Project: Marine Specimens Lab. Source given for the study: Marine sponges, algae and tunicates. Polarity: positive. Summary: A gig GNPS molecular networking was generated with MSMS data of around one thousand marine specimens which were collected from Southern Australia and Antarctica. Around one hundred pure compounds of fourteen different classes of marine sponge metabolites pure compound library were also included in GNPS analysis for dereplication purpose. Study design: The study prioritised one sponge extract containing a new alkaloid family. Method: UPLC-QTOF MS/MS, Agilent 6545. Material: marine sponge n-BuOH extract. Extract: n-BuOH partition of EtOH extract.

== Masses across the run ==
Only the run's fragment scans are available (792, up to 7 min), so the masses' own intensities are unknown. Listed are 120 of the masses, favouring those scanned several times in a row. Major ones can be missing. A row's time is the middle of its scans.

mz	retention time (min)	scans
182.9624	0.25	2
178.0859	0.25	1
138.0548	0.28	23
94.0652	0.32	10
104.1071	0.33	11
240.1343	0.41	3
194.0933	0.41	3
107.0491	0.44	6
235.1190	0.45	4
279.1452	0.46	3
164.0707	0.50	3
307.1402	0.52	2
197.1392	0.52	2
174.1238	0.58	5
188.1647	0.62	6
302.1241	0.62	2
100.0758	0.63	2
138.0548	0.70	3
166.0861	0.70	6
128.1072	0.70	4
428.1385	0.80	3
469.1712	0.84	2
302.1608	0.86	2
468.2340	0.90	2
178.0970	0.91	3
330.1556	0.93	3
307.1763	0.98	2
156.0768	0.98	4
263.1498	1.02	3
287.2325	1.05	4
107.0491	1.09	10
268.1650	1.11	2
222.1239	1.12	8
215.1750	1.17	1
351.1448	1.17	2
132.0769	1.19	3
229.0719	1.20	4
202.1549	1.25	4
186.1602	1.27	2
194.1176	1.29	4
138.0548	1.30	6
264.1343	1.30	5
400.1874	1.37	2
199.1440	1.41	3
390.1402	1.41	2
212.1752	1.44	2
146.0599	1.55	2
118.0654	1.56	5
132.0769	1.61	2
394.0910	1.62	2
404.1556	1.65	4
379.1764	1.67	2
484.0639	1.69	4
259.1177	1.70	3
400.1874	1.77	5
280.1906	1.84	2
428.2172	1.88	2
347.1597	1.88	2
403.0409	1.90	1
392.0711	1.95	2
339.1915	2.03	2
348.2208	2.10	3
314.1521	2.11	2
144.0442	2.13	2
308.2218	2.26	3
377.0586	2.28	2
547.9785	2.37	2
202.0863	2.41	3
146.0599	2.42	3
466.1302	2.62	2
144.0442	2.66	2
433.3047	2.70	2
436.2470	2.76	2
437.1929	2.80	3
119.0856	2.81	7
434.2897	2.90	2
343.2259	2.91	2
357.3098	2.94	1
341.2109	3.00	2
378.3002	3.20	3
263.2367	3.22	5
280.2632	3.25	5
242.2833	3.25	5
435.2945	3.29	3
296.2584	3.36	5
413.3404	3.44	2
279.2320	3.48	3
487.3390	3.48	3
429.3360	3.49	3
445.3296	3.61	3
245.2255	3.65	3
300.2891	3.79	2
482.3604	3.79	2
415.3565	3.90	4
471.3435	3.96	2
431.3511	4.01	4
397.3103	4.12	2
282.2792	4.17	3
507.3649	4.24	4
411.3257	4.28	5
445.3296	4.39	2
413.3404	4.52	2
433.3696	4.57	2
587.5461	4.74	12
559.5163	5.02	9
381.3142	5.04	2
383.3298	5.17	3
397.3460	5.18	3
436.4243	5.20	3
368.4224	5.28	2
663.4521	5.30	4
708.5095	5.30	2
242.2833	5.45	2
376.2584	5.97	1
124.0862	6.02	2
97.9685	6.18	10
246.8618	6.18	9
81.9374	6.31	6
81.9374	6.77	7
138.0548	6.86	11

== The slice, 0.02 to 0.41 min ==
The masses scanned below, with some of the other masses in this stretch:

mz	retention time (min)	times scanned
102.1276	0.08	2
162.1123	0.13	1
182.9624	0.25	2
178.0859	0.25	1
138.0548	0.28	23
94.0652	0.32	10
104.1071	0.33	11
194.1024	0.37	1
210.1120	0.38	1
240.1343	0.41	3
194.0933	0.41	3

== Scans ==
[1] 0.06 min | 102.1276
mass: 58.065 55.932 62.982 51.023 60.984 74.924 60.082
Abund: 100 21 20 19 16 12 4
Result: C6H16N+; most likely C6H15N as [M+H]+. No structure assigned. Likely class: Organonitrogen compounds.
Structure candidates, most likely first: Triethylamine, CCN(CC)CC as [M+H]+: 39%; trimethyl(propyl)azanium, CCC[N+](C)(C)C as [M]+: 4%; none of these: 57%
Peak assignments: 58.065: C3H8N+ (C3H8 lost)

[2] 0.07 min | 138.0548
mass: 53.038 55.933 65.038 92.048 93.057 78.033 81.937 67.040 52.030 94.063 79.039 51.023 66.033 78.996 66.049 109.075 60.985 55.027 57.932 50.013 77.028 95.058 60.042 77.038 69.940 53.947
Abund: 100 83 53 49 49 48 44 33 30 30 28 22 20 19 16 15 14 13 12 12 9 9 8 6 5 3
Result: Composition C7H8NO2+; not identified further.
Peak assignments: 51.023: C4H3+ (C3H5NO2 lost); 53.038: C4H5+ (C3H3NO2 lost); 65.038: C5H5+ (C2H3NO2 lost); 66.033: C4H4N+ (C3H4O2 lost); 77.038: C6H5+ (CH3NO2 lost); 78.033: C5H4N+ (C2H4O2 lost); 92.048: C6H6N+ (CH2O2 lost)

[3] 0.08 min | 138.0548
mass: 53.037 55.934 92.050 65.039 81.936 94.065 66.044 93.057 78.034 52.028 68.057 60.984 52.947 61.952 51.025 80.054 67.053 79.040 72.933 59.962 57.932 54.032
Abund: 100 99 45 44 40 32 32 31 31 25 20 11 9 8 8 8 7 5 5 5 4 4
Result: Composition C7H8NO2+; not identified further.
Peak assignments: 53.037: C4H5+ (C3H3NO2 lost); 65.039: C5H5+ (C2H3NO2 lost); 67.053: C5H7+ (C2HNO2 lost); 78.034: C5H4N+ (C2H4O2 lost); 92.050: C6H6N+ (CH2O2 lost); 94.065: C6H8N+ (CO2 lost)

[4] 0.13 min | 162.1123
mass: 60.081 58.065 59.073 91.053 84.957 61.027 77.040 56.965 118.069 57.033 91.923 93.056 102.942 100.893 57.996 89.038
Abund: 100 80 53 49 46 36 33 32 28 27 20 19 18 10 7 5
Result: Composition C7H16NO3+; not identified further.
Peak assignments: 57.033: C3H5O+ (C4H11NO2 lost); 58.065: C3H8N+ (C4H8O3 lost); 60.081: C3H10N+ (C4H6O3 lost); 77.040: C6H5+; 91.053: C7H7+; 93.056: C3H9O3+ (C4H7N lost)

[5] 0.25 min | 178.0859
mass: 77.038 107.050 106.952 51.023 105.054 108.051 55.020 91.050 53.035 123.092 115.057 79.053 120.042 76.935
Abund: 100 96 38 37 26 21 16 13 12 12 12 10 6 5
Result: Composition C10H12NO2+; not identified further.
Peak assignments: 51.023: C4H3+ (C6H9NO2 lost); 77.038: C6H5+ (C4H7NO2 lost); 79.053: C6H7+ (C4H5NO2 lost); 107.050: C7H7O+ (C3H5NO lost)

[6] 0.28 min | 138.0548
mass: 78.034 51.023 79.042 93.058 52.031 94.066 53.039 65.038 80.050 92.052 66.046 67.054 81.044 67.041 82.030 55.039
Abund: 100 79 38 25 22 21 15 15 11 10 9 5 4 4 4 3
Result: Composition C7H8NO2+; not identified further.
Peak assignments: 51.023: C4H3+ (C3H5NO2 lost); 53.039: C4H5+ (C3H3NO2 lost); 65.038: C5H5+ (C2H3NO2 lost); 67.054: C5H7+ (C2HNO2 lost); 78.034: C5H4N+ (C2H4O2 lost); 80.050: C5H6N+ (C2H2O2 lost); 94.066: C6H8N+ (CO2 lost)

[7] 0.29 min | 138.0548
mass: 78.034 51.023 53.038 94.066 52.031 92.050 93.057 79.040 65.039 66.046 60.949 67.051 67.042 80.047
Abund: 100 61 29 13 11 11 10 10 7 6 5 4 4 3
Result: Composition C7H8NO2+; not identified further.
Peak assignments: 51.023: C4H3+ (C3H5NO2 lost); 53.038: C4H5+ (C3H3NO2 lost); 65.039: C5H5+ (C2H3NO2 lost); 78.034: C5H4N+ (C2H4O2 lost); 92.050: C6H6N+ (CH2O2 lost); 94.066: C6H8N+ (CO2 lost)

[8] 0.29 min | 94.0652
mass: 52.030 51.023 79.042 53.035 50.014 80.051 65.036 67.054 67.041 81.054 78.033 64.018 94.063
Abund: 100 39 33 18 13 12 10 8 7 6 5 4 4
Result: Composition C6H8N+; not identified further. May be an in-source fragment.
Peak assignments: 51.023: C4H3+ (C2H5N lost); 64.018: C4H2N+ (C2H6 lost); 67.054: C5H7+ (HCN lost); 78.033: C5H4N+ (CH4 lost); 80.051: C5H6N+ (CH2 lost)

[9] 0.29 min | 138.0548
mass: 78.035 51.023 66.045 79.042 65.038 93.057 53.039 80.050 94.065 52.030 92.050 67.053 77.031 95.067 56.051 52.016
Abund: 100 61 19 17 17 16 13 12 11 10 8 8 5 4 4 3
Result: Composition C7H8NO2+; not identified further.
Peak assignments: 51.023: C4H3+ (C3H5NO2 lost); 53.039: C4H5+ (C3H3NO2 lost); 65.038: C5H5+ (C2H3NO2 lost); 78.035: C5H4N+ (C2H4O2 lost); 80.050: C5H6N+ (C2H2O2 lost); 92.050: C6H6N+ (CH2O2 lost); 94.065: C6H8N+ (CO2 lost)

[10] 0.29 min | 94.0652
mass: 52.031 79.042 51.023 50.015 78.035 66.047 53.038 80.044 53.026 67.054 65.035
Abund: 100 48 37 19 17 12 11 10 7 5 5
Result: Composition C6H8N+; not identified further. May be an in-source fragment.
Peak assignments: 51.023: C4H3+ (C2H5N lost); 53.038: C4H5+ (C2H3N lost); 67.054: C5H7+ (HCN lost); 78.035: C5H4N+ (CH4 lost)

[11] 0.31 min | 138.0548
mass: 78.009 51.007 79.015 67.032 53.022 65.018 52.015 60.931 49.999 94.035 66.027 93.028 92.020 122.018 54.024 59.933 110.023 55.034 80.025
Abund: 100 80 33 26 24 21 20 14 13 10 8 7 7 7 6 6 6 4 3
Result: Composition C7H8NO2+; not identified further. Much of the strong signal is not assigned to this ion.

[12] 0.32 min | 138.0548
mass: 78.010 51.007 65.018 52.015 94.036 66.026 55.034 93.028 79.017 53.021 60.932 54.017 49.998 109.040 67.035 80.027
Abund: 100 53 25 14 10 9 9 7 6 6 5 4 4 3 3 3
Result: Composition C7H8NO2+; not identified further.
Peak assignments: 79.017: C5H3O+ (C2H5NO lost)

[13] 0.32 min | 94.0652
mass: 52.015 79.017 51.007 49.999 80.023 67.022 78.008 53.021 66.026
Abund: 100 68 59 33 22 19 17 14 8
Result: Composition C6H8N+; not identified further. Much of the strong signal is not assigned to this ion.

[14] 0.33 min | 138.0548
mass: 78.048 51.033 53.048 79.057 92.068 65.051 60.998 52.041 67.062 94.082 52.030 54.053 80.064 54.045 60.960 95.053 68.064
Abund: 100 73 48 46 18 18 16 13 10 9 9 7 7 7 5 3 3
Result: Composition C7H8NO2+; not identified further. A better scan would help confirm this. Much of the strong signal is not assigned to this ion.

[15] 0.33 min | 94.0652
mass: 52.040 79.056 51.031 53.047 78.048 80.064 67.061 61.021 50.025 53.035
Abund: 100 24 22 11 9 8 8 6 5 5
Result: Composition C6H8N+; not identified further. A better scan would help confirm this. Much of the strong signal is not assigned to this ion.

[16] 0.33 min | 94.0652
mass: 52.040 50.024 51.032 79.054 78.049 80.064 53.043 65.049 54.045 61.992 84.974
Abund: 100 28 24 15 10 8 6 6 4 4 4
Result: Ion formula probably C6H8N+. A better scan would help confirm this. Much of the strong signal is not assigned to this ion.

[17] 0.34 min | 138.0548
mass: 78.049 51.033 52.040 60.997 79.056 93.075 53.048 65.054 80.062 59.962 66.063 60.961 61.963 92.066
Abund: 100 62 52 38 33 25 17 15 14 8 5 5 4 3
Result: Composition C7H8NO2+; not identified further. A better scan would help confirm this. Much of the strong signal is not assigned to this ion.

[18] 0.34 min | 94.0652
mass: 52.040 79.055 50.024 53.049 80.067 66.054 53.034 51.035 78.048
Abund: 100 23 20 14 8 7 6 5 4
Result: Composition C6H8N+; not identified further. A better scan would help confirm this. Much of the strong signal is not assigned to this ion.

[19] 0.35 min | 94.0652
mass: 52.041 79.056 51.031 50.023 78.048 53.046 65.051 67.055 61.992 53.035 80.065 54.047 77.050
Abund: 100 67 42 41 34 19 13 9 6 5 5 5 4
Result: Composition C6H8N+; not identified further. A better scan would help confirm this. Much of the strong signal is not assigned to this ion.

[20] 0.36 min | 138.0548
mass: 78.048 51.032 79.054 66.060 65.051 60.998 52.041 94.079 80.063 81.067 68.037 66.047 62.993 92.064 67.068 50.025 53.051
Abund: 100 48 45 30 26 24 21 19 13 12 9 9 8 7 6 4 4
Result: Composition C7H8NO2+; not identified further. A better scan would help confirm this.

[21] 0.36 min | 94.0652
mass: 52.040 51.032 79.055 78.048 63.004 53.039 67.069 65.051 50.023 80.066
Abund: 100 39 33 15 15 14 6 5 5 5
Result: Composition C6H8N+; not identified further. A better scan would help confirm this. Much of the strong signal is not assigned to this ion.

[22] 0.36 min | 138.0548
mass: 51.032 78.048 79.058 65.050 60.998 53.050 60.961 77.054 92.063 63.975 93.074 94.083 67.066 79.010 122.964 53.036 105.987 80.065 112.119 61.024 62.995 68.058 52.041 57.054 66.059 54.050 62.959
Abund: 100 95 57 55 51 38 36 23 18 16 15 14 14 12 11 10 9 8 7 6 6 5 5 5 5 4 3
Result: Composition C7H8NO2+; not identified further. A better scan would help confirm this. Much of the strong signal is not assigned to this ion.

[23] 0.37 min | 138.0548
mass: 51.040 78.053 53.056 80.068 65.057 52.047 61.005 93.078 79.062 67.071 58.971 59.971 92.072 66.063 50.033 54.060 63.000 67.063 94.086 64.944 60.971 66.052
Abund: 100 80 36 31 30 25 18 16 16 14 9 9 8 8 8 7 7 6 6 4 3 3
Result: Composition C7H8NO2+; not identified further. A better scan would help confirm this. Much of the strong signal is not assigned to this ion.

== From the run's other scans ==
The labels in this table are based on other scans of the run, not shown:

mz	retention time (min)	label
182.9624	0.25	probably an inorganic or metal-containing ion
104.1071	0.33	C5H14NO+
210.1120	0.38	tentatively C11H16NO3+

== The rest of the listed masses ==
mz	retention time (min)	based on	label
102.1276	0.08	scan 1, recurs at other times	probably C6H15N [M+H]+ (perhaps background, or a peak's tail)
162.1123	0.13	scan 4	C7H16NO3+
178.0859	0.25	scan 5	C10H12NO2+
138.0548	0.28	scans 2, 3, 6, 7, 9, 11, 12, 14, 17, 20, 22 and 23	C7H8NO2+
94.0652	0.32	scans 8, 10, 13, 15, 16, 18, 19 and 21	C6H8N+
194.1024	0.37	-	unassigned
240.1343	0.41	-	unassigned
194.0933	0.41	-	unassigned